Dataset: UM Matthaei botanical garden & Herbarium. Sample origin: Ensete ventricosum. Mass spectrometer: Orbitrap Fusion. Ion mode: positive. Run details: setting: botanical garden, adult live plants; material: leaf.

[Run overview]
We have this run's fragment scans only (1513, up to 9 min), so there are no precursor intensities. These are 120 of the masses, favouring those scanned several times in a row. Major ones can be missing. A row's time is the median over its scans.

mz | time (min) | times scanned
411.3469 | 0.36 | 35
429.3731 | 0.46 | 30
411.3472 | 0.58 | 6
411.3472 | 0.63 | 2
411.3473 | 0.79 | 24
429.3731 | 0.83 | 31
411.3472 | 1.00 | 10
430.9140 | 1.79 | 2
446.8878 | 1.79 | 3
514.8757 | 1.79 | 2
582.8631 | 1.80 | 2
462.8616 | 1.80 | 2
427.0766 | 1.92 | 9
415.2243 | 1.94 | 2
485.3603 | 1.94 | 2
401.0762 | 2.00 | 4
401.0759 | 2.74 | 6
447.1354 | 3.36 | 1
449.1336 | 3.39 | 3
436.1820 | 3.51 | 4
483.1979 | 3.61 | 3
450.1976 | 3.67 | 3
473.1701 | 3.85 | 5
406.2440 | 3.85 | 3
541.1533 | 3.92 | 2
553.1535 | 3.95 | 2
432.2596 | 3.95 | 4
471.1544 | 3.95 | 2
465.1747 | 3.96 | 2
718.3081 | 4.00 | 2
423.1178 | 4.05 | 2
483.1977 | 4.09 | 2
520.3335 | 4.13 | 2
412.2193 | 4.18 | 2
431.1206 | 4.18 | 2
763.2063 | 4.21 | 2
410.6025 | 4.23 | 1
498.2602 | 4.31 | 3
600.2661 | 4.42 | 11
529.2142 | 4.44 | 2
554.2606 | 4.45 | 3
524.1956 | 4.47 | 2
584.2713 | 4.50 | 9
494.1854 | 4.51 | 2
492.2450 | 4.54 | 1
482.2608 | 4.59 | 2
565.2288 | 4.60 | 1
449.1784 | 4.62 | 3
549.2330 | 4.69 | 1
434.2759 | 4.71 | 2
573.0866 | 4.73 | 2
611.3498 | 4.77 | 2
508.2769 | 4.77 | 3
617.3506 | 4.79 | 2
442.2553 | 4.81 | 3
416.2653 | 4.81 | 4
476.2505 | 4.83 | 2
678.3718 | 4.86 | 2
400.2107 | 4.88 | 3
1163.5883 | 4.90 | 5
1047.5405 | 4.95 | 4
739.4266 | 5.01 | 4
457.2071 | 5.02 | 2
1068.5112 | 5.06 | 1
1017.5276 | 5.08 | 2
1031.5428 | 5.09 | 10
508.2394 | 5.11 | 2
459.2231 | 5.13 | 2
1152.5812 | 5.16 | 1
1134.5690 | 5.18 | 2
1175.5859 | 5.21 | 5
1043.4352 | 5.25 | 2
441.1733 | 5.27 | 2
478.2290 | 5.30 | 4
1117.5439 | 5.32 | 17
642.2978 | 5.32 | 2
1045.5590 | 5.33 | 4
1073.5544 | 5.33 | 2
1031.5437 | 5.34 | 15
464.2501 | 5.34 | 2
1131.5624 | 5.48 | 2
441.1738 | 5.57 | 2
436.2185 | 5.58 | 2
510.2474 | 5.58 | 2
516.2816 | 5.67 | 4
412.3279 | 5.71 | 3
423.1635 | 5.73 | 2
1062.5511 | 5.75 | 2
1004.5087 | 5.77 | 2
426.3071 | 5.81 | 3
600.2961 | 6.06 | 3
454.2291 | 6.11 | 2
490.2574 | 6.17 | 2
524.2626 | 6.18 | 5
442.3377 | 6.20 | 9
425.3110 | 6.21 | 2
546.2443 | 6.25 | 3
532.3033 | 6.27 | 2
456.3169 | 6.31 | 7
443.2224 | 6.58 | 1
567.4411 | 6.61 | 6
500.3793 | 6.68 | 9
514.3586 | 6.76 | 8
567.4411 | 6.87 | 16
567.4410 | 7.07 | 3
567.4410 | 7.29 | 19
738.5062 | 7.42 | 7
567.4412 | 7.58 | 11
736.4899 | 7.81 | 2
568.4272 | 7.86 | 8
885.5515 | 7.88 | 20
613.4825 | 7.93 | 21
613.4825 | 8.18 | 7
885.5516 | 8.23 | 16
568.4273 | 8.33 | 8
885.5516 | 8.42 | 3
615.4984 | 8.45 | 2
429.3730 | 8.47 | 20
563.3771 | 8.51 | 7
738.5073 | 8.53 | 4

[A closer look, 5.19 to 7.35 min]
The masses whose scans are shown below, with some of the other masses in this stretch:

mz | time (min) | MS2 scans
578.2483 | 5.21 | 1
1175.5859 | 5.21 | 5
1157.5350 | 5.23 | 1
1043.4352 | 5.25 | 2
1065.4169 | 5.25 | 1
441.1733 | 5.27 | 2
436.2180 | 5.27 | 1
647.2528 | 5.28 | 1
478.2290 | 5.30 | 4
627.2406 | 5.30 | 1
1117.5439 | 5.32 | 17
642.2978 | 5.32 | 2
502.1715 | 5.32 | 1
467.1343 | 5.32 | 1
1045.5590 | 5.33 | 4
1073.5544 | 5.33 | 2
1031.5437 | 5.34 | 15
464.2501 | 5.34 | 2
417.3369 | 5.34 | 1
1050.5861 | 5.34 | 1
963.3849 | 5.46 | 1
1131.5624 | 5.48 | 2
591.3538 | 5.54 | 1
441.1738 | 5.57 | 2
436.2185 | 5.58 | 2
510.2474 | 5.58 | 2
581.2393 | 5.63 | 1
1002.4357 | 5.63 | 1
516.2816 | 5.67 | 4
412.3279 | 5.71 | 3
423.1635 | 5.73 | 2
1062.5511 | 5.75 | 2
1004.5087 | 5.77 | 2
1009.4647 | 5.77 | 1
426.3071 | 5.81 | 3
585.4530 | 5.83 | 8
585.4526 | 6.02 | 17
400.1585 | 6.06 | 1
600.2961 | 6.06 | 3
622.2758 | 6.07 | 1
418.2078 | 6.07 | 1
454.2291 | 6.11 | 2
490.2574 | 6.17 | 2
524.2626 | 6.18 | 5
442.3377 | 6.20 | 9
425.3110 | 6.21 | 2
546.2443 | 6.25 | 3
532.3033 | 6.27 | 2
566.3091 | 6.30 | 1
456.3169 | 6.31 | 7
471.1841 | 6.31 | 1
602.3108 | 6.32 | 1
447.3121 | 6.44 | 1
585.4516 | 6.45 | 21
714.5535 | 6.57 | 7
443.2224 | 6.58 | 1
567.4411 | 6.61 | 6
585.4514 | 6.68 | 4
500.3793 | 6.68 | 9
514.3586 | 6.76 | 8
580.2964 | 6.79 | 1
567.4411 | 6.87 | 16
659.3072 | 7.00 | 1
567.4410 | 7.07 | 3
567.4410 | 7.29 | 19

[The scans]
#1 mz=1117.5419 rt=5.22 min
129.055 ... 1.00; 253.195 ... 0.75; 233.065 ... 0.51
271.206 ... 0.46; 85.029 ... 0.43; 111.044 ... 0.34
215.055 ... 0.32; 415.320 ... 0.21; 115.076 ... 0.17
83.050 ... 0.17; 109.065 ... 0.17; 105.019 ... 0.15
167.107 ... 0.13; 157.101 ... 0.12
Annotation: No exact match. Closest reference: Protodioscin, CC(CCC1(O)OC2CC3C4CC=C5CC(OC6OC(CO)C(OC7OC(C)C(O)C(O)C7O)C(O)C6OC6OC(C)C(O)C(O)C6O)CCC5(C)C4CCC3(C)C2C1C)COC1OC(CO)C(O)C(O)C1O ([M+H-H2O]+ 1031.5421), shifted by +86.0004 (+C3H2O3). That gives C54H85O24+. Suggests a malonyl group added. Treat the relationship as a lead only.
Peak formulas, by exact mass:
  83.050: C5H7O+
  85.029: C4H5O2+
  109.065: C7H9O+
  111.044: C6H7O2+
  115.076: C6H11O2+
  129.055: C6H9O3+
  157.101: C12H13+
  167.107: C10H15O2+
  215.055: C9H11O6+
  233.065: C9H13O7+
  253.195: C19H25+
  271.206: C19H27O+
  415.320: C27H43O3+

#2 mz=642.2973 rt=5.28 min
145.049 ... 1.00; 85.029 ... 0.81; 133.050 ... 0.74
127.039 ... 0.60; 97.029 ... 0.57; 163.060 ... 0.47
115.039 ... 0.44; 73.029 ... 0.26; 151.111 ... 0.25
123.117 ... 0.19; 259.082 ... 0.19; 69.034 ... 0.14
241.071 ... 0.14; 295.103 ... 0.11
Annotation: Ion C27H48NO16+, likely [M+NH4]+ of C27H44O16; structure open.
Peak formulas, by exact mass:
  69.034: C4H5O+
  73.029: C3H5O2+
  85.029: C4H5O2+
  97.029: C5H5O2+
  115.039: C5H7O3+
  123.117: C9H15+
  127.039: C6H7O3+
  133.050: C5H9O4+
  145.049: C6H9O4+
  151.111: C10H15O+
  163.060: C6H11O5+
  241.071: C11H13O6+
  259.082: C11H15O7+
  295.103: C11H19O9+

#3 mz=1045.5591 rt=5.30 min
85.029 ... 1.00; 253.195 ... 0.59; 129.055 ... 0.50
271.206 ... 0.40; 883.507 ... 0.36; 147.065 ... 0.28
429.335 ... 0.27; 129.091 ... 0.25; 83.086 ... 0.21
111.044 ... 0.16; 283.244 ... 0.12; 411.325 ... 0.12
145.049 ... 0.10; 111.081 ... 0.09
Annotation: Ion C52H85O21+, likely [M+H-H2O]+ of C52H86O22; structure open. Likely class: Steroids and steroid derivatives.
Candidates for C52H86O22 [M+H-H2O]+, with the chance of each:
  0.07 CC(CCCC1(O)OC2CC3C4CC=C5CC(OC6OC(CO)C(OC7OC(C)C(O)C(O)C7O)C(O)C6OC6OC(C)C(O)C(O)C6O)CCC5(C)C4CCC3(C)C2C1C)COC1OC(CO)C(O)C(O)C1O
  0.06 Methylprotodioscin, COC1(CCC(C)COC2OC(CO)C(O)C(O)C2O)OC2CC3C4CC=C5CC(OC6OC(CO)C(OC7OC(C)C(O)C(O)C7O)C(O)C6OC6OC(C)C(O)C(O)C6O)CCC5(C)C4CCC3(C)C2C1C
  0.87 none of these
Peak formulas, by exact mass:
  83.086: C6H11+
  85.029: C4H5O2+
  111.044: C6H7O2+
  111.081: C7H11O+
  129.055: C6H9O3+
  129.091: C7H13O2+
  145.049: C6H9O4+
  147.065: C6H11O4+
  253.195: C19H25+
  271.206: C19H27O+
  283.244: C21H31+
  411.325: C28H43O2+
  429.335: C28H45O3+
  883.507: C46H75O16+

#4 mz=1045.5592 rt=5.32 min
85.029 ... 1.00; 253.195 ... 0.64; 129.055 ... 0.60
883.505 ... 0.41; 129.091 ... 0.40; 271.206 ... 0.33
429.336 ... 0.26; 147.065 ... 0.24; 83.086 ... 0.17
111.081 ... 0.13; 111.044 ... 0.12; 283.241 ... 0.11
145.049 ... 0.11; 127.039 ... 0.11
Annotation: Ion C52H85O21+, likely [M+H-H2O]+ of C52H86O22; structure open. Likely class: Steroids and steroid derivatives.
Candidates for C52H86O22 [M+H-H2O]+, with the chance of each:
  0.07 CC(CCCC1(O)OC2CC3C4CC=C5CC(OC6OC(CO)C(OC7OC(C)C(O)C(O)C7O)C(O)C6OC6OC(C)C(O)C(O)C6O)CCC5(C)C4CCC3(C)C2C1C)COC1OC(CO)C(O)C(O)C1O
  0.06 Methylprotodioscin, COC1(CCC(C)COC2OC(CO)C(O)C(O)C2O)OC2CC3C4CC=C5CC(OC6OC(CO)C(OC7OC(C)C(O)C(O)C7O)C(O)C6OC6OC(C)C(O)C(O)C6O)CCC5(C)C4CCC3(C)C2C1C
  0.87 none of these
Peak formulas, by exact mass:
  83.086: C6H11+
  85.029: C4H5O2+
  111.044: C6H7O2+
  111.081: C7H11O+
  127.039: C6H7O3+
  129.055: C6H9O3+
  129.091: C7H13O2+
  145.049: C6H9O4+
  147.065: C6H11O4+
  253.195: C19H25+
  271.206: C19H27O+
  283.241: C21H31+
  429.336: C28H45O3+
  883.505: C46H75O16+

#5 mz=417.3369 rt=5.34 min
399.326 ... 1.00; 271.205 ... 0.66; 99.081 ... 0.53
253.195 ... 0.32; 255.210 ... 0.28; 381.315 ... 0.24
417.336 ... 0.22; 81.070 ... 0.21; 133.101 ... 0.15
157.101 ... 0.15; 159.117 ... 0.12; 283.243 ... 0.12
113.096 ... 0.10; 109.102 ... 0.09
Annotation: Ion formula C27H45O3+; adduct and structure open. Likely class: Steroids and steroid derivatives.
Peak formulas, by exact mass:
  81.070: C6H9+
  99.081: C6H11O+
  109.102: C8H13+
  113.096: C7H13O+
  133.101: C10H13+
  157.101: C12H13+
  159.117: C12H15+
  255.210: C19H27+
  271.205: C19H27O+
  283.243: C21H31+
  381.315: C27H41O+
  399.326: C27H43O2+
  417.336: C27H45O3+ precursor

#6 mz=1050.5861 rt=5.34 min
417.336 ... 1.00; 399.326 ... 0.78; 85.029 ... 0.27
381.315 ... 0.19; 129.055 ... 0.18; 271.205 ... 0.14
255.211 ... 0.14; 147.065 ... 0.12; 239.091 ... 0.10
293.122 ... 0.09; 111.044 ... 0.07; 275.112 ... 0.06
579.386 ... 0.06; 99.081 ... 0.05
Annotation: Ion C51H88NO21+, likely [M+NH4]+ of C51H84O21; structure open. Likely class: Steroids and steroid derivatives.
Candidates for C51H84O21 [M+NH4]+, with the chance of each:
  0.18 CC(CCC1OC2CC3C4CC=C5CC(OC6OC(CO)C(OC7OC(C)C(O)C(O)C7O)C(O)C6OC6OC(C)C(O)C(O)C6O)CCC5(C)C4CCC3(C)C2C1C)COC1OC(CO)C(O)C(O)C1O
  0.10 CC(CO)CCC1(O)OC2CC3C4CC=C5CC(OC6OC(CO)C(OC7OC(C)C(OC8OC(C)C(O)C(O)C8O)C(O)C7O)C(O)C6OC6OC(C)C(O)C(O)C6O)CCC5(C)C4CCC3(C)C2C1C
  0.07 CC1=C(CCC(C)COC2OC(CO)C(O)C(O)C2O)OC2CC3C4CCC5CC(OC6OC(COC7OC(C)C(O)C(O)C7O)C(O)C(O)C6OC6OC(C)C(O)C(O)C6O)CCC5(C)C4CCC3(C)C12
  0.04 CC(CCC(=O)C(C)C1CCC2C3CC=C4CC(OC5OC(CO)C(OC6OC(C)C(O)C(O)C6O)C(O)C5OC5OC(C)C(O)C(O)C5O)CCC4(C)C3CCC12C)COC1OC(CO)C(O)C(O)C1O (in silico)
  0.61 none of these
Peak formulas, by exact mass:
  85.029: C4H5O2+
  99.081: C6H11O+
  111.044: C6H7O2+
  129.055: C6H9O3+
  147.065: C6H11O4+
  239.091: C12H15O5+
  255.211: C19H27+
  271.205: C19H27O+
  275.112: C12H19O7+
  293.122: C12H21O8+
  381.315: C27H41O+
  399.326: C27H43O2+
  417.336: C27H45O3+
  579.386: C33H55O8+

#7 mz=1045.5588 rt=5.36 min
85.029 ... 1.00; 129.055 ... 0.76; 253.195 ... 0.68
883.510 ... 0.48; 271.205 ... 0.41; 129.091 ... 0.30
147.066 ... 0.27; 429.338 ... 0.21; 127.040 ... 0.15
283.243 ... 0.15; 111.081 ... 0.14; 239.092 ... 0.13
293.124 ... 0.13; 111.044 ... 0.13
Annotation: Ion C52H85O21+, likely [M+H-H2O]+ of C52H86O22; structure open. Likely class: Steroids and steroid derivatives.
Candidates for C52H86O22 [M+H-H2O]+, with the chance of each:
  0.07 CC(CCCC1(O)OC2CC3C4CC=C5CC(OC6OC(CO)C(OC7OC(C)C(O)C(O)C7O)C(O)C6OC6OC(C)C(O)C(O)C6O)CCC5(C)C4CCC3(C)C2C1C)COC1OC(CO)C(O)C(O)C1O
  0.06 Methylprotodioscin, COC1(CCC(C)COC2OC(CO)C(O)C(O)C2O)OC2CC3C4CC=C5CC(OC6OC(CO)C(OC7OC(C)C(O)C(O)C7O)C(O)C6OC6OC(C)C(O)C(O)C6O)CCC5(C)C4CCC3(C)C2C1C
  0.87 none of these
Peak formulas, by exact mass:
  85.029: C4H5O2+
  111.044: C6H7O2+
  111.081: C7H11O+
  127.040: C6H7O3+
  129.055: C6H9O3+
  129.091: C7H13O2+
  147.066: C6H11O4+
  239.092: C12H15O5+
  253.195: C19H25+
  271.205: C19H27O+
  283.243: C21H31+
  293.124: C12H21O8+
  429.338: C28H45O3+

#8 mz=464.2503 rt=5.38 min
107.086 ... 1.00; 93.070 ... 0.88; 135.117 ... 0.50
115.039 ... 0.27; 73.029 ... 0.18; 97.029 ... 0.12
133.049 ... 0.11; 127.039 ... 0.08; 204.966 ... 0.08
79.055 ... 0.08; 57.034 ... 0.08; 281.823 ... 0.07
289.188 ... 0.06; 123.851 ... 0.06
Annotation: CC1(C)C2CC=C(COC3OC(COC4OCC(O)(CO)C4O)C(O)C(O)C3O)C1C2 or a close isomer (C21H34O10, [M+NH4]+). Likely class: Prenol lipids.
Candidates for C21H34O10 [M+NH4]+, with the chance of each:
  0.09 CC1(C)C2CC=C(COC3OC(COC4OC(CO)C(O)C4O)C(O)C(O)C3O)C1C2
  0.09 CC1(C)C2CC=C(COC3OC(COC4OCC(O)(CO)C4O)C(O)C(O)C3O)C1C2
  0.08 CC1(C)C2C=C(COC3OC(COC4OCC(O)(CO)C4O)C(O)C(O)C3O)CC1C2
  0.05 CC1(C)C2CC=C(COC3OC(COC4OCC(O)C(O)C4O)C(O)C(O)C3O)C1C2
  0.69 none of these
Peak formulas, by exact mass:
  57.034: C3H5O+
  73.029: C3H5O2+
  79.055: C6H7+
  93.070: C7H9+
  97.029: C5H5O2+
  107.086: C8H11+
  115.039: C5H7O3+
  127.039: C6H7O3+
  133.049: C5H9O4+
  135.117: C10H15+

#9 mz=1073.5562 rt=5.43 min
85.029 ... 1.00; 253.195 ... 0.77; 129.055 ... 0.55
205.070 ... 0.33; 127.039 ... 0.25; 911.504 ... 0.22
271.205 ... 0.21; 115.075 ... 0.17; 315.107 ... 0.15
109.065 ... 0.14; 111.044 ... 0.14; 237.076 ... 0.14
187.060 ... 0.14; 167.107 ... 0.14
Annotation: [M+H-H2O]+ of C53H86O23; a weak lead is CC(=O)OC1C(OC2C(OC3CCC4(C)C(=CCC5C4CCC4(C)C5CC5OC(O)(CCC(C)COC6OC(CO)C(O)C(O)C6O)C(C)C54)C3)OC(CO)C(OC3OC(C)C(O)C(O)C3O)C2O)OC(C)C(O)C1O or something close to it. Likely class: Steroids and steroid derivatives.
Candidates for C53H86O23 [M+H-H2O]+, with the chance of each:
  0.21 CC(=O)OC1C(OC2C(OC3CCC4(C)C(=CCC5C4CCC4(C)C5CC5OC(O)(CCC(C)COC6OC(CO)C(O)C(O)C6O)C(C)C54)C3)OC(CO)C(OC3OC(C)C(O)C(O)C3O)C2O)OC(C)C(O)C1O
  0.10 CC(=O)OC1C(O)C(C)OC(OC2C(OC3CCC4(C)C(=CCC5C4CCC4(C)C5CC5OC(O)(CCC(C)COC6OC(CO)C(O)C(O)C6O)C(C)C54)C3)OC(CO)C(OC3OC(C)C(O)C(O)C3O)C2O)C1O
  0.03 CC(=O)OC1C(C)OC(OC2C(OC3CCC4(C)C(=CCC5C4CCC4(C)C5CC5OC(O)(CCC(C)COC6OC(CO)C(O)C(O)C6O)C(C)C54)C3)OC(CO)C(OC3OC(C)C(O)C(O)C3O)C2O)C(O)C1O
  0.66 none of these
Peak formulas, by exact mass:
  85.029: C4H5O2+
  109.065: C7H9O+
  111.044: C6H7O2+
  115.075: C6H11O2+
  127.039: C6H7O3+
  129.055: C6H9O3+
  167.107: C10H15O2+
  187.060: C8H11O5+
  205.070: C8H13O6+
  237.076: C12H13O5+
  253.195: C19H25+
  271.205: C19H27O+
  315.107: C14H19O8+
  911.504: C47H75O17+

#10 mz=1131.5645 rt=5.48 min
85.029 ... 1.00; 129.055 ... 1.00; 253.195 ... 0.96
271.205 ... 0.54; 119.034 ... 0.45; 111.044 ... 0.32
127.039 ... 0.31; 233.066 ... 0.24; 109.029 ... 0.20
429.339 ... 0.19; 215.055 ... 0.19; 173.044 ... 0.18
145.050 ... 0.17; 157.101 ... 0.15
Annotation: Ion C55H87O24+, likely [M+H]+ of C55H86O24; structure open.
Peak formulas, by exact mass:
  85.029: C4H5O2+
  109.029: C6H5O2+
  111.044: C6H7O2+
  119.034: C4H7O4+
  127.039: C6H7O3+
  129.055: C6H9O3+
  145.050: C6H9O4+
  157.101: C12H13+
  173.044: C7H9O5+
  215.055: C9H11O6+
  233.066: C9H13O7+
  253.195: C19H25+
  271.205: C19H27O+
  429.339: C28H45O3+

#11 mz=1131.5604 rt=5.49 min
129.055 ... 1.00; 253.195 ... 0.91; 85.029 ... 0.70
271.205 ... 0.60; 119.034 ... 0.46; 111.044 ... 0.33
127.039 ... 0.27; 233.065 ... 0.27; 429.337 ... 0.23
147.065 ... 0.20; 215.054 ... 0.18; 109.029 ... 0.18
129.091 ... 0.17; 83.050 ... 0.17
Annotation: Ion C55H87O24+, likely [M+H]+ of C55H86O24; structure open.
Peak formulas, by exact mass:
  83.050: C5H7O+
  85.029: C4H5O2+
  109.029: C6H5O2+
  111.044: C6H7O2+
  119.034: C4H7O4+
  127.039: C6H7O3+
  129.055: C6H9O3+
  129.091: C7H13O2+
  147.065: C6H11O4+
  215.054: C9H11O6+
  233.065: C9H13O7+
  253.195: C19H25+
  271.205: C19H27O+
  429.337: C28H45O3+

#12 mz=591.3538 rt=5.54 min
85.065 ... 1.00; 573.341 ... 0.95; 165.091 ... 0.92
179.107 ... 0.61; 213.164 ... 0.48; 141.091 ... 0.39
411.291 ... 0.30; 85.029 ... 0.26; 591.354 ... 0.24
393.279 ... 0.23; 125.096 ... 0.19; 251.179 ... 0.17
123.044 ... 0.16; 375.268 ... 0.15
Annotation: Ion formula C33H51O9+; adduct and structure open.
Peak formulas, by exact mass:
  85.029: C4H5O2+
  85.065: C5H9O+
  123.044: C7H7O2+
  125.096: C8H13O+
  141.091: C8H13O2+
  165.091: C10H13O2+
  179.107: C11H15O2+
  213.164: C16H21+
  251.179: C19H23+
  393.279: C27H37O2+
  411.291: C27H39O3+
  573.341: C33H49O8+
  591.354: C33H51O9+ precursor

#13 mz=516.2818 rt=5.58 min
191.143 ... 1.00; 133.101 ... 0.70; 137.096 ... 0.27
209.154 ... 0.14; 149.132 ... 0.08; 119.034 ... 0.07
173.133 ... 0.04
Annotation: Ion C25H42NO10+, likely [M+NH4]+ of C25H38O10; structure open. Likely class: Fatty Acyls.
Peak formulas, by exact mass:
  119.034: C4H7O4+
  133.101: C10H13+
  137.096: C9H13O+
  149.132: C11H17+
  173.133: C13H17+
  191.143: C13H19O+
  209.154: C13H21O2+

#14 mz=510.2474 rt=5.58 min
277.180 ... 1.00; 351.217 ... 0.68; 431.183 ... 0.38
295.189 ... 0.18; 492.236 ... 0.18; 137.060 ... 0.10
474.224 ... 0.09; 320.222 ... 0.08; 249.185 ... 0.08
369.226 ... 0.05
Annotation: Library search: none. Candidate ion formulas, none certain: C27H37NNaO7+ 0.77. If right, neutral C27H37NO7, [M+Na]+. Assuming C27H37NNaO7+: fragment formulas: 492.236 C27H35NNaO6+, 277.180 C17H25O3+, 249.185 C16H25O2+, 137.060 C8H9O2+. Neutral losses: H2O to 492.236.

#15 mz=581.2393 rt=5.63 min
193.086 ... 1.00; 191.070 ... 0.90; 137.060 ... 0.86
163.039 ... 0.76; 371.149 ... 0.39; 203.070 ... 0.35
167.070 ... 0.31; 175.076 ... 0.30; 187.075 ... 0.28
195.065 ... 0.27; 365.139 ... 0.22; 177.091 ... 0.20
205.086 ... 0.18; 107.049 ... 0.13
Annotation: Ion formula C32H37O10+; adduct and structure open.
Peak formulas, by exact mass:
  107.049: C7H7O+
  137.060: C8H9O2+
  163.039: C9H7O3+
  167.070: C9H11O3+
  175.076: C11H11O2+
  177.091: C11H13O2+
  187.075: C12H11O2+
  191.070: C11H11O3+
  193.086: C11H13O3+
  195.065: C10H11O4+
  203.070: C12H11O3+
  205.086: C12H13O3+
  365.139: C22H21O5+
  371.149: C21H23O6+

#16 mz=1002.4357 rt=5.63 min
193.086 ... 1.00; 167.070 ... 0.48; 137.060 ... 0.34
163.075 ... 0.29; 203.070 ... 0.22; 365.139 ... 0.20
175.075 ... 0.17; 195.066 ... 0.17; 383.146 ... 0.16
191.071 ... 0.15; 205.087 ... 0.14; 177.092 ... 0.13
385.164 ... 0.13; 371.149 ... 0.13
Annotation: Ion C50H68NO20+, likely [2M+NH4]+ of C25H32O10; structure open. Another ion of the same compound would help confirm this.
Peak formulas, by exact mass:
  137.060: C8H9O2+
  163.075: C10H11O2+
  167.070: C9H11O3+
  175.075: C11H11O2+
  177.092: C11H13O2+
  191.071: C11H11O3+
  193.086: C11H13O3+
  195.066: C10H11O4+
  203.070: C12H11O3+
  205.087: C12H13O3+
  365.139: C22H21O5+
  371.149: C21H23O6+
  385.164: C22H25O6+

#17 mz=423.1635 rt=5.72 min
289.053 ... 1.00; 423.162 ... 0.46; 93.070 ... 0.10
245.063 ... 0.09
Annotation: Ion C19H28NaO9+, likely [M+Na]+ of C19H28O9; structure open. Likely class: Prenol lipids.
Peak formulas, by exact mass:
  93.070: C7H9+
  245.063: C8H14NaO7+
  289.053: C9H14NaO9+
  423.162: C19H28NaO9+ precursor

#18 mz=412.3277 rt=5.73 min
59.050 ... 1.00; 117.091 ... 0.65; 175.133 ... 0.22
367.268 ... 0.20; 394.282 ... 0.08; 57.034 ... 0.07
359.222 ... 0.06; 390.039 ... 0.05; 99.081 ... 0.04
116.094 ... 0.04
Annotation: Ion C20H46NO7+, likely [M+NH4]+ of C20H42O7; structure open. Likely class: Organooxygen compounds.
Candidates for C20H42O7 [M+NH4]+, with the chance of each:
  0.24 CCOC(C)COC(C)COC(C)COC(C)COC(C)COC(C)CO
  0.20 CCOCC(C)OCC(C)OCC(C)OCC(C)OCC(C)OCC(C)O
  0.56 none of these
Peak formulas, by exact mass:
  57.034: C3H5O+
  59.050: C3H7O+
  99.081: C6H11O+
  117.091: C6H13O2+
  175.133: C9H19O3+
  367.268: C18H39O7+

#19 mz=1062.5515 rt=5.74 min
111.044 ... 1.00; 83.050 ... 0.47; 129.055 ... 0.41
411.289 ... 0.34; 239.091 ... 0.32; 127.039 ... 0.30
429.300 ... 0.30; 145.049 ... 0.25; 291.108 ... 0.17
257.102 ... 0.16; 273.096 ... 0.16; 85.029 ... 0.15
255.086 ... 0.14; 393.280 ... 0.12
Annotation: Ion C51H84NO22+, likely [M+NH4]+ of C51H80O22; structure open. Likely class: Steroids and steroid derivatives.
Peak formulas, by exact mass:
  83.050: C5H7O+
  85.029: C4H5O2+
  111.044: C6H7O2+
  127.039: C6H7O3+
  129.055: C6H9O3+
  145.049: C6H9O4+
  239.091: C12H15O5+
  255.086: C12H15O6+
  257.102: C12H17O6+
  273.096: C12H17O7+
  291.108: C12H19O8+
  393.280: C27H37O2+
  411.289: C27H39O3+
  429.300: C27H41O4+

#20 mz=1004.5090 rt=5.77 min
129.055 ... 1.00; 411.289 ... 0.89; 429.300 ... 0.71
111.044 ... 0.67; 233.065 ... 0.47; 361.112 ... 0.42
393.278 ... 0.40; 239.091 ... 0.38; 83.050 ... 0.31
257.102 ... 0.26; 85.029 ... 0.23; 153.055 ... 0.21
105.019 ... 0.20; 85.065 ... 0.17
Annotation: Ion C48H78NO21+, likely [M+NH4]+ of C48H74O21; structure open. Likely class: Steroids and steroid derivatives.
Peak formulas, by exact mass:
  83.050: C5H7O+
  85.029: C4H5O2+
  85.065: C5H9O+
  105.019: C3H5O4+
  111.044: C6H7O2+
  129.055: C6H9O3+
  153.055: C8H9O3+
  233.065: C9H13O7+
  239.091: C12H15O5+
  257.102: C12H17O6+
  361.112: C15H21O10+
  393.278: C27H37O2+
  411.289: C27H39O3+
  429.300: C27H41O4+

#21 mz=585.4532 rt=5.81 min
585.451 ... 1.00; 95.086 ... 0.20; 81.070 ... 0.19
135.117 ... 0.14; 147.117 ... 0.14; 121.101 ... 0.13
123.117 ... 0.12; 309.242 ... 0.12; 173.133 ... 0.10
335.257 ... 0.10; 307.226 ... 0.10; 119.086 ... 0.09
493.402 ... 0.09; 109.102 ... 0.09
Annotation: Ion formula probably C37H61O5+.
Peak formulas, by exact mass:
  81.070: C6H9+
  95.086: C7H11+
  109.102: C8H13+
  119.086: C9H11+
  121.101: C9H13+
  123.117: C9H15+
  135.117: C10H15+
  147.117: C11H15+
  173.133: C13H17+
  307.226: C19H31O3+
  309.242: C19H33O3+
  335.257: C21H35O3+
  493.402: C34H53O2+
  585.451: C37H61O5+ precursor

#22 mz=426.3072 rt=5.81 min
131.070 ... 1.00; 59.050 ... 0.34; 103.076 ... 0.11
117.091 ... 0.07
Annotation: Ion formula probably C20H44NO8+.
Peak formulas, by exact mass:
  59.050: C3H7O+
  103.076: C5H11O2+
  117.091: C6H13O2+
  131.070: C6H11O3+

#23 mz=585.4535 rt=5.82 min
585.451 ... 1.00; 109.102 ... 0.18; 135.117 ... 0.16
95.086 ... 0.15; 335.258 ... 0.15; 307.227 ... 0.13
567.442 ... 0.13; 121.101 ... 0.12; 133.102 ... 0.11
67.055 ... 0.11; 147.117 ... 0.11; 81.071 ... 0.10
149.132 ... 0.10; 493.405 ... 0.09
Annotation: Ion formula probably C37H61O5+.
Peak formulas, by exact mass:
  67.055: C5H7+
  81.071: C6H9+
  95.086: C7H11+
  109.102: C8H13+
  121.101: C9H13+
  133.102: C10H13+
  135.117: C10H15+
  147.117: C11H15+
  149.132: C11H17+
  307.227: C19H31O3+
  335.258: C21H35O3+
  493.405: C34H53O2+
  567.442: C37H59O4+
  585.451: C37H61O5+ precursor

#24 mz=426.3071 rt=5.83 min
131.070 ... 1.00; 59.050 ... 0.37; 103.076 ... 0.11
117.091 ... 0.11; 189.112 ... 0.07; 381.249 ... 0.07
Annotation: Ion formula probably C20H44NO8+.
Peak formulas, by exact mass:
  59.050: C3H7O+
  103.076: C5H11O2+
  117.091: C6H13O2+
  131.070: C6H11O3+
  189.112: C9H17O4+
  381.249: C18H37O8+

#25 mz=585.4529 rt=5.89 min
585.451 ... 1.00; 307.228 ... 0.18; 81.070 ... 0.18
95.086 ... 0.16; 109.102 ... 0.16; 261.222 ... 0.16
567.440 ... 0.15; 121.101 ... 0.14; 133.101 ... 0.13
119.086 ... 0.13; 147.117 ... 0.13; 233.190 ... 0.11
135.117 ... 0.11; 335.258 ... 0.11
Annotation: Ion formula probably C37H61O5+.
Peak formulas, by exact mass:
  81.070: C6H9+
  95.086: C7H11+
  109.102: C8H13+
  119.086: C9H11+
  121.101: C9H13+
  133.101: C10H13+
  135.117: C10H15+
  147.117: C11H15+
  233.190: C16H25O+
  261.222: C18H29O+
  307.228: C19H31O3+
  335.258: C21H35O3+
  567.440: C37H59O4+
  585.451: C37H61O5+ precursor

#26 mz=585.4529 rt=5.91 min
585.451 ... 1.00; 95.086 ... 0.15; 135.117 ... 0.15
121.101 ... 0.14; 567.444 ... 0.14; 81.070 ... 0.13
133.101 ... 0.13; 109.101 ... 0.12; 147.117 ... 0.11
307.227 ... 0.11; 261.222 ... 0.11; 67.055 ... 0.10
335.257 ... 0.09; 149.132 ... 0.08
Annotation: Ion formula probably C37H61O5+.
Peak formulas, by exact mass:
  67.055: C5H7+
  81.070: C6H9+
  95.086: C7H11+
  109.101: C8H13+
  121.101: C9H13+
  133.101: C10H13+
  135.117: C10H15+
  147.117: C11H15+
  149.132: C11H17+
  261.222: C18H29O+
  307.227: C19H31O3+
  335.257: C21H35O3+
  567.444: C37H59O4+
  585.451: C37H61O5+ precursor

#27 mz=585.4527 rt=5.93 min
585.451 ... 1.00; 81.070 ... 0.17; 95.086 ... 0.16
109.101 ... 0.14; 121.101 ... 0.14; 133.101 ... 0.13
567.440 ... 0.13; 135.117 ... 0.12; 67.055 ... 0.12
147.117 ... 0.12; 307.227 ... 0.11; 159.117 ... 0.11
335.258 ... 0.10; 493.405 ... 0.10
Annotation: Ion formula probably C37H61O5+.
Peak formulas, by exact mass:
  67.055: C5H7+
  81.070: C6H9+
  95.086: C7H11+
  109.101: C8H13+
  121.101: C9H13+
  133.101: C10H13+
  135.117: C10H15+
  147.117: C11H15+
  159.117: C12H15+
  307.227: C19H31O3+
  335.258: C21H35O3+
  493.405: C34H53O2+
  567.440: C37H59O4+
  585.451: C37H61O5+ precursor

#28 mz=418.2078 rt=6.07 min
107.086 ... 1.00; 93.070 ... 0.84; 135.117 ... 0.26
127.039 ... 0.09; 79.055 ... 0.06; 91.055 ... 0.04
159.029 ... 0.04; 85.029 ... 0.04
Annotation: Ion C19H32NO9+, likely [M+NH4]+ of C19H28O9; structure open. Likely class: Prenol lipids.
Peak formulas, by exact mass:
  79.055: C6H7+
  85.029: C4H5O2+
  91.055: C7H7+
  93.070: C7H9+
  107.086: C8H11+
  127.039: C6H7O3+
  135.117: C10H15+
  159.029: C6H7O5+

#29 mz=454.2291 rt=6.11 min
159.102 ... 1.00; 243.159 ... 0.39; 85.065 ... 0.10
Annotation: Ion C19H36NO11+, likely [M+NH4]+ of C19H32O11; structure open.
Peak formulas, by exact mass:
  85.065: C5H9O+
  159.102: C8H15O3+
  243.159: C13H23O4+

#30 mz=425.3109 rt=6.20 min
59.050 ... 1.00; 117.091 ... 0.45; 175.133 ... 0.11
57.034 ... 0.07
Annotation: [M+H]+, C21H44O8, CC(O)COC(C)COC(C)COC(C)COC(C)COC(C)COC(C)CO, PPG (7) [level 2]. Belongs to Organic oxygen compounds > Organooxygen compounds.
Peak formulas, by exact mass:
  57.034: C3H5O+
  59.050: C3H7O+
  117.091: C6H13O2+
  175.133: C9H19O3+

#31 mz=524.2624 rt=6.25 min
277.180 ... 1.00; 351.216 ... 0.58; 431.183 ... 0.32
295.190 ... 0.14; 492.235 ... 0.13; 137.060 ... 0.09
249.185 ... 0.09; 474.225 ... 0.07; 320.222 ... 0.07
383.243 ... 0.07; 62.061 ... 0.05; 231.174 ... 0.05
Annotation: Ion C23H43NO10P+, likely [M+H]+ of C23H42NO10P; structure open. Another ion of the same compound would help confirm this.
Peak formulas, by exact mass:
  62.061: C2H8NO+
  137.060: C8H9O2+
  231.174: C16H23O+
  249.185: C16H25O2+
  277.180: C17H25O3+
  295.190: C17H27O4+
  320.222: C19H30NO3+
  351.216: C20H31O5+
  383.243: C21H35O6+
  431.183: C20H32O8P+
  474.225: C22H37NO8P+
  492.235: C22H39NO9P+

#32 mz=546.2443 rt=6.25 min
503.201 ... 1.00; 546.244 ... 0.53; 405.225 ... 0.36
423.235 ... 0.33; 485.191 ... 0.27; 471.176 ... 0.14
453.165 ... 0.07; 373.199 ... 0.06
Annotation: Elutes with scan 31, and together they fit one molecule, C23H42NO10P, as [M+H]+ there and [M+Na]+ here. That would make the ion C23H42NNaO10P+.
Candidates for C23H42NO10P [M+Na]+, with the chance of each:
  0.12 CCCCCC(O)C=CC1C(O)CC(O)C1CC=CCC(=O)OC(CO)COP(=O)(O)OCCN (in silico)
  0.88 none of these
Peak formulas, by exact mass:
  405.225: C21H34NaO6+
  423.235: C21H36NaO7+
  471.176: C20H33NaO9P+
  485.191: C21H35NaO9P+
  503.201: C21H37NaO10P+
  546.244: C23H42NNaO10P+ precursor

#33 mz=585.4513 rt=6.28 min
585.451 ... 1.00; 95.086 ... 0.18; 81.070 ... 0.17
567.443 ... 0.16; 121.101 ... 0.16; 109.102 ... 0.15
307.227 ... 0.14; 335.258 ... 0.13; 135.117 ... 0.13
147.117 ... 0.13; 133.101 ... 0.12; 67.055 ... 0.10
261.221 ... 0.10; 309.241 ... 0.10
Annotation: Ion formula C37H61O5+; adduct and structure open. Likely class: Glycerolipids.
Peak formulas, by exact mass:
  67.055: C5H7+
  81.070: C6H9+
  95.086: C7H11+
  109.102: C8H13+
  121.101: C9H13+
  133.101: C10H13+
  135.117: C10H15+
  147.117: C11H15+
  261.221: C18H29O+
  307.227: C19H31O3+
  309.241: C19H33O3+
  335.258: C21H35O3+
  567.443: C37H59O4+
  585.451: C37H61O5+ precursor

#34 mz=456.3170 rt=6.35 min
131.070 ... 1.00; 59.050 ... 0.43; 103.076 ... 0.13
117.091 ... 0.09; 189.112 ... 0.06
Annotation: Ion C21H46NO9+, likely [M+NH4]+ of C21H42O9; structure open. Likely class: Organooxygen compounds.
Candidates for C21H42O9 [M+NH4]+, with the chance of each:
  0.15 CC(O)COC(C)COC(C)COC(C)COC(C)COC(C)COC(C)C(=O)O (in silico)
  0.05 CC(O)COC(C)COC(C)COC(C)COC(C)COC(C)COCCC(=O)O
  0.80 none of these
Peak formulas, by exact mass:
  59.050: C3H7O+
  103.076: C5H11O2+
  117.091: C6H13O2+
  131.070: C6H11O3+
  189.112: C9H17O4+

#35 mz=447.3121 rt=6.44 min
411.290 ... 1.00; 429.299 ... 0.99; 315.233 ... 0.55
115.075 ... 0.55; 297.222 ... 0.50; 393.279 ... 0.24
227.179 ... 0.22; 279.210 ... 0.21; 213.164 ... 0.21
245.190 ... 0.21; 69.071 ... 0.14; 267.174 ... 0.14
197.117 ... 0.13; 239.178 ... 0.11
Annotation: Ion formula C27H43O5+; adduct and structure open.
Peak formulas, by exact mass:
  69.071: C5H9+
  115.075: C6H11O2+
  197.117: C11H17O3+
  213.164: C16H21+
  227.179: C17H23+
  239.178: C18H23+
  245.190: C17H25O+
  297.222: C21H29O+
  315.233: C21H31O2+
  393.279: C27H37O2+
  411.290: C27H39O3+
  429.299: C27H41O4+

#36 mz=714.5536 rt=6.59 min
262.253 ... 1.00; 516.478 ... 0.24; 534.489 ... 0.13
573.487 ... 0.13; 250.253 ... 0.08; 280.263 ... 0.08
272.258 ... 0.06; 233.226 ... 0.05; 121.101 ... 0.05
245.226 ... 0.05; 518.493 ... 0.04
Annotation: A weak lead: HexCer 34:2;O3, C40H75NO9, [M+H]+.
Peak formulas, by exact mass:
  121.101: C9H13+
  233.226: C17H29+
  245.226: C18H29+
  250.253: C17H32N+
  262.253: C18H32N+
  272.258: C16H34NO2+
  280.263: C18H34NO+
  516.478: C34H62NO2+
  518.493: C34H64NO2+
  534.489: C34H64NO3+
  573.487: C37H65O4+

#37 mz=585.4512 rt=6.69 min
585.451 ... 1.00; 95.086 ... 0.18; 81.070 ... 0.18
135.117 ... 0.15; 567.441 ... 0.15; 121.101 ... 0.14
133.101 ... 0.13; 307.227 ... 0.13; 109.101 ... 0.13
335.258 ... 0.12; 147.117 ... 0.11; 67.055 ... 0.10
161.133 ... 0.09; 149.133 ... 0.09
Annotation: Ion formula probably C37H61O5+.
Peak formulas, by exact mass:
  67.055: C5H7+
  81.070: C6H9+
  95.086: C7H11+
  109.101: C8H13+
  121.101: C9H13+
  133.101: C10H13+
  135.117: C10H15+
  147.117: C11H15+
  149.133: C11H17+
  161.133: C12H17+
  307.227: C19H31O3+
  335.258: C21H35O3+
  567.441: C37H59O4+
  585.451: C37H61O5+ precursor

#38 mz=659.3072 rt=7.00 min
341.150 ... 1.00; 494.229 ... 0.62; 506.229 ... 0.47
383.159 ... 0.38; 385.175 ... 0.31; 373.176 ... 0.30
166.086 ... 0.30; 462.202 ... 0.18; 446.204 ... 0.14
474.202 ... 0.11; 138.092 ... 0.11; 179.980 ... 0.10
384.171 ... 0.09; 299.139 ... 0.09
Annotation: Ion formula C36H43N4O8+; adduct and structure open. Likely class: Tetrapyrroles and derivatives.
Peak formulas, by exact mass:
  138.092: C8H12NO+
  166.086: C9H12NO2+
  299.139: C17H19N2O3+
  341.150: C19H21N2O4+
  373.176: C20H25N2O5+
  383.159: C21H23N2O5+
  384.171: C24H22N3O2+
  385.175: C21H25N2O5+
  462.202: C26H28N3O5+
  474.202: C27H28N3O5+
  494.229: C27H32N3O6+
  506.229: C28H32N3O6+

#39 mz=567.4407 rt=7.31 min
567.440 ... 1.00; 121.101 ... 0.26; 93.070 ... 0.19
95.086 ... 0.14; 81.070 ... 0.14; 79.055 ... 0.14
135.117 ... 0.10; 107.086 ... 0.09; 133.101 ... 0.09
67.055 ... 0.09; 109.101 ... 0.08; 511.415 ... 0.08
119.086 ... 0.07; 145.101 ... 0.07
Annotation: Ion formula C37H59O4+; adduct and structure open.
Peak formulas, by exact mass:
  67.055: C5H7+
  79.055: C6H7+
  81.070: C6H9+
  93.070: C7H9+
  95.086: C7H11+
  107.086: C8H11+
  109.101: C8H13+
  119.086: C9H11+
  121.101: C9H13+
  133.101: C10H13+
  135.117: C10H15+
  145.101: C11H13+
  511.415: C34H55O3+
  567.440: C37H59O4+ precursor

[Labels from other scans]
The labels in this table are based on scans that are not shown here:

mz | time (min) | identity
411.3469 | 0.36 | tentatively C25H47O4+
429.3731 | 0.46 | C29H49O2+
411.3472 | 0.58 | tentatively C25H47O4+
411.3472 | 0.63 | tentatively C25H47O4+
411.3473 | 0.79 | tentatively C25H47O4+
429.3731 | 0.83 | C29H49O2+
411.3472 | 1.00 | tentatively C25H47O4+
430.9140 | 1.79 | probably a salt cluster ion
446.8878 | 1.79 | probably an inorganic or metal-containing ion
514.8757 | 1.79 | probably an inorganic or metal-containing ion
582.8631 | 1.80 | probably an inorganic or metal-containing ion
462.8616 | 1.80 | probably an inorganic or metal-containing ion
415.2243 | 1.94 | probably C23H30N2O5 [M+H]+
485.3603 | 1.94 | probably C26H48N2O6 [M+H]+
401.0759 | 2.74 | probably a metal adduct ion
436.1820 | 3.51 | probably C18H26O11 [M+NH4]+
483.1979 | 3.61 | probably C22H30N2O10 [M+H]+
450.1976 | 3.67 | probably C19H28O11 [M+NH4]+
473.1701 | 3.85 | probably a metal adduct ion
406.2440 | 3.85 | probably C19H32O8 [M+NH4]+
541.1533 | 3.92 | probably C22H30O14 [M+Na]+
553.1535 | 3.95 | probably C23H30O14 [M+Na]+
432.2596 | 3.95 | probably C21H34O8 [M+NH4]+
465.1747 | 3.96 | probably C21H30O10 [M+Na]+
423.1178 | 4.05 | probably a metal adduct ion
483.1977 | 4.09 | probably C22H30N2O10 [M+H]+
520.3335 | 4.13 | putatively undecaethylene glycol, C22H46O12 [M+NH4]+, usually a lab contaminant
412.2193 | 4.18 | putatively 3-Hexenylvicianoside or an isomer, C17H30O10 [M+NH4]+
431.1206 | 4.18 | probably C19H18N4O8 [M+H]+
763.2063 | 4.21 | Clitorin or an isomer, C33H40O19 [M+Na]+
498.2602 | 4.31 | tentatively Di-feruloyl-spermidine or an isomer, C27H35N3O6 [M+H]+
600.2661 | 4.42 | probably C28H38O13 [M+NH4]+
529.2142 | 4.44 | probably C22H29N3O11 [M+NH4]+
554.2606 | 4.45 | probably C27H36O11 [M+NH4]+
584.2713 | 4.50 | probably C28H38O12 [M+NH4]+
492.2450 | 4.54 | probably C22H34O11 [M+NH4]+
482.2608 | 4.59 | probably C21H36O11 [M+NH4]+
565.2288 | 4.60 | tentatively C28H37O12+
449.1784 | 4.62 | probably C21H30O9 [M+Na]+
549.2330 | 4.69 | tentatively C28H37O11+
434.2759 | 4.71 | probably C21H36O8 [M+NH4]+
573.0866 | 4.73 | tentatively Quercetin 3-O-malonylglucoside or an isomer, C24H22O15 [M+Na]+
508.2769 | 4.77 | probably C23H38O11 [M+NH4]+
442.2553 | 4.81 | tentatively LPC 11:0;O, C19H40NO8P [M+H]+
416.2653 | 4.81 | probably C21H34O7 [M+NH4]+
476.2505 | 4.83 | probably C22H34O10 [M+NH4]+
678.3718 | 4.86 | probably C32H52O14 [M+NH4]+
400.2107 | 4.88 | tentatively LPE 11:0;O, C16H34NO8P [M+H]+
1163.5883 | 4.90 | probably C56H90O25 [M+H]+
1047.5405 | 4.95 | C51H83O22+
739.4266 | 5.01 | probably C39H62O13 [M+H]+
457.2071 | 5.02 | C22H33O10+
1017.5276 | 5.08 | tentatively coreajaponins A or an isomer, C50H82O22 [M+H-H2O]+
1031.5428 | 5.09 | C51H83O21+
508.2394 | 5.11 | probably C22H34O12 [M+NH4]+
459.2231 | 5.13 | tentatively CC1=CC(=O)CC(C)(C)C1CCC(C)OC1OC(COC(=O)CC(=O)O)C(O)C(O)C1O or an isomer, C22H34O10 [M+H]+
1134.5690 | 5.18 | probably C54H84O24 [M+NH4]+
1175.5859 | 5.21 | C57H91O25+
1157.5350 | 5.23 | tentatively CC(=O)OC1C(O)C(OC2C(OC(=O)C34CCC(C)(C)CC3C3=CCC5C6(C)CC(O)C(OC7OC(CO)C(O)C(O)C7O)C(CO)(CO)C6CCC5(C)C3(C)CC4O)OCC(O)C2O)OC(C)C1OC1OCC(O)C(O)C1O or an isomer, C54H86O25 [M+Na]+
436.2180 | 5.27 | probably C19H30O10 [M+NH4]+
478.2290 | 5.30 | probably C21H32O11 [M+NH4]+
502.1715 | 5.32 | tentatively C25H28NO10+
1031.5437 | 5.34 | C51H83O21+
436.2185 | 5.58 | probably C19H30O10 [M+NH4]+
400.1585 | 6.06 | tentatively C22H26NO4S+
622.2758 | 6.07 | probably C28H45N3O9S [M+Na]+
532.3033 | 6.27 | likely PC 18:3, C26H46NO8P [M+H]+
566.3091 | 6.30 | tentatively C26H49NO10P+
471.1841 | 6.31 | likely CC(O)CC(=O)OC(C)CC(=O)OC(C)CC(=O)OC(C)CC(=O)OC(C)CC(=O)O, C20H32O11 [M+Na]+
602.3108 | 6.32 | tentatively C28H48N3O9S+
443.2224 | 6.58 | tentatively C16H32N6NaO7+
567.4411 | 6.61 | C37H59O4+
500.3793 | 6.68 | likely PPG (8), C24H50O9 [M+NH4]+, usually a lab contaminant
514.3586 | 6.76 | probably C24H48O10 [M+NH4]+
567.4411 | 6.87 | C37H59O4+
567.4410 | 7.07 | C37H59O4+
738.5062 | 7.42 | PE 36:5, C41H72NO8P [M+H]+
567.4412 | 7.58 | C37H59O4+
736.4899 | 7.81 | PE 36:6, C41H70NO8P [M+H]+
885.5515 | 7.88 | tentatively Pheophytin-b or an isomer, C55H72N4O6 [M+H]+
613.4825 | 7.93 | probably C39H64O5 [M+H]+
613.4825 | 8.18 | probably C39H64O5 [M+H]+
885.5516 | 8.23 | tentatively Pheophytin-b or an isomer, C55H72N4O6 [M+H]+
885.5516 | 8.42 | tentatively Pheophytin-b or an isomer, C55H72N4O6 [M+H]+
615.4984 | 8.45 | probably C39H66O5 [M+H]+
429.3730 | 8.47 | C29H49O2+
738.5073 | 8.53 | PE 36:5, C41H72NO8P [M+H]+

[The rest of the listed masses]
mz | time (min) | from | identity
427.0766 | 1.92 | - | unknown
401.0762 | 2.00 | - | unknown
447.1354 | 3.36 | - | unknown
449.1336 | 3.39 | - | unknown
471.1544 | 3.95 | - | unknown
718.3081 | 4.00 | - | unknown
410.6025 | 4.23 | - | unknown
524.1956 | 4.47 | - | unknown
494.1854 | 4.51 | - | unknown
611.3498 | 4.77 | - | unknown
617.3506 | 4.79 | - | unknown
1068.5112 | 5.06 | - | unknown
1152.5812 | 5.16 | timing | probably [M+NH4]+ of the molecule that gives 1157.5350 (C54H86O25)
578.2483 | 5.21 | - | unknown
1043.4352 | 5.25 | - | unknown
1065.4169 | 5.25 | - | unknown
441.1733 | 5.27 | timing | probably [M+Na]+ of the molecule that gives 436.2180 (C19H30O10)
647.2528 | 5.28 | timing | probably [M+Na]+ of the molecule that gives 642.2978 (C27H44O16)
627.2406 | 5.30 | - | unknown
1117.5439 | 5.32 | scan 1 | C54H85O24+
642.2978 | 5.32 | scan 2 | probably C27H44O16 [M+NH4]+
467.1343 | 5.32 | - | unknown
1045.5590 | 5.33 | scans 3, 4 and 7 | probably C52H86O22 [M+H-H2O]+
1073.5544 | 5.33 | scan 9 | tentatively CC(=O)OC1C(OC2C(OC3CCC4(C)C(=CCC5C4CCC4(C)C5CC5OC(O)(CCC(C)COC6OC(CO)C(O)C(O)C6O)C(C)C54)C3)OC(CO)C(OC3OC(C)C(O)C(O)C3O)C2O)OC(C)C(O)C1O or an isomer, C53H86O23 [M+H-H2O]+
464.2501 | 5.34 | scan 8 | CC1(C)C2CC=C(COC3OC(COC4OCC(O)(CO)C4O)C(O)C(O)C3O)C1C2 or an isomer, C21H34O10 [M+NH4]+
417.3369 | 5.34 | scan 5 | C27H45O3+
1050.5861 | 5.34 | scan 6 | probably C51H84O21 [M+NH4]+
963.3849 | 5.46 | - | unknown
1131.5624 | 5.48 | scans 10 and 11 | probably C55H86O24 [M+H]+
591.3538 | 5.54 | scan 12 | C33H51O9+
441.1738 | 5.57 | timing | probably [M+Na]+ of the molecule that gives 436.2185 (C19H30O10)
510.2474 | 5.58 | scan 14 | unknown
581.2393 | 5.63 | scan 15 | C32H37O10+
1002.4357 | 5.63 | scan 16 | probably C25H32O10 [2M+NH4]+
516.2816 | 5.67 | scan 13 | probably C25H38O10 [M+NH4]+
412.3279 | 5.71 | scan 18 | probably C20H42O7 [M+NH4]+
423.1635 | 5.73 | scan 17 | probably C19H28O9 [M+Na]+
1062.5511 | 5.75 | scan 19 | probably C51H80O22 [M+NH4]+
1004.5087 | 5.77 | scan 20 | probably C48H74O21 [M+NH4]+
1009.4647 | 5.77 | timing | probably [M+Na]+ of the molecule that gives 1004.5087 (C48H74O21)
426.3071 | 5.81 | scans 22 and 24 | tentatively C20H44NO8+
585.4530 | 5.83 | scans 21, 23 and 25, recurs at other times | tentatively C37H61O5+ (perhaps background, or a peak's tail)
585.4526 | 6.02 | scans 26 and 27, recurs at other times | tentatively C37H61O5+ (perhaps background, or a peak's tail)
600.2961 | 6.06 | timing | probably [M+H]+ of the molecule that gives 622.2758 (C28H45N3O9S)
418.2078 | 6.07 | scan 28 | probably C19H28O9 [M+NH4]+
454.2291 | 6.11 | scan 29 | probably C19H32O11 [M+NH4]+
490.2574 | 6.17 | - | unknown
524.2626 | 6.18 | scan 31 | probably C23H42NO10P [M+H]+
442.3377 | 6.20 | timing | probably [M+NH4]+ of the molecule that gives 425.3110 (putatively PPG (7)), usually a lab contaminant
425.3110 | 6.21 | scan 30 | putatively PPG (7), C21H44O8 [M+H]+, usually a lab contaminant
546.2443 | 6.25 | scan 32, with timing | probably [M+Na]+ of the molecule that gives 524.2626 (C23H42NO10P)
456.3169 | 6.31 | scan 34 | probably C21H42O9 [M+NH4]+
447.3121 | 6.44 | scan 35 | C27H43O5+
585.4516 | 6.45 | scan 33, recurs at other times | C37H61O5+ (perhaps background, or a peak's tail)
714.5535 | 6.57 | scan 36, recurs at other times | tentatively HexCer 34:2;O3, C40H75NO9 [M+H]+ (perhaps background, or a peak's tail)
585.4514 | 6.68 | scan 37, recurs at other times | tentatively C37H61O5+ (perhaps background, or a peak's tail)
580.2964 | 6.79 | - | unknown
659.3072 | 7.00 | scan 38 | C36H43N4O8+
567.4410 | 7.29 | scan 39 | C37H59O4+
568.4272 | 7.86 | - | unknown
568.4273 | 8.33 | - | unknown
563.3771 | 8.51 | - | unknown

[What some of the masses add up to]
- At 5.23 min, 2 masses probably come from one molecule, tentatively CC(=O)OC1C(O)C(OC2C(OC(=O)C34CCC(C)(C)CC3C3=CCC5C6(C)CC(O)C(OC7OC(CO)C(O)C(O)C7O)C(CO)(CO)C6CCC5(C)C3(C)CC4O)OCC(O)C2O)OC(C)C1OC1OCC(O)C(O)C1O or an isomer (C54H86O25): 1157.5350 [M+Na]+ and 1152.5812 [M+NH4]+.
- At 5.27 min, 2 masses probably come from one molecule, C19H30O10: 436.2180 [M+NH4]+ and 441.1733 [M+Na]+.
- At 5.32 min, 2 masses probably come from one molecule, C27H44O16: 642.2978 [M+NH4]+ and 647.2528 [M+Na]+.
- At 5.58 min, 2 masses probably come from one molecule, C19H30O10: 436.2185 [M+NH4]+ and 441.1738 [M+Na]+.
- At 5.77 min, 2 masses probably come from one molecule, C48H74O21: 1004.5087 [M+NH4]+ and 1009.4647 [M+Na]+.
- At 6.07 min, 2 masses probably come from one molecule, C28H45N3O9S: 622.2758 [M+Na]+ and 600.2961 [M+H]+.
- At 6.18 min, 2 masses probably come from one molecule, C23H42NO10P: 524.2626 [M+H]+ and 546.2443 [M+Na]+.
- At 6.21 min, 2 masses probably come from one molecule, putatively PPG (7) (C21H44O8), usually a lab contaminant: 425.3110 [M+H]+ and 442.3377 [M+NH4]+.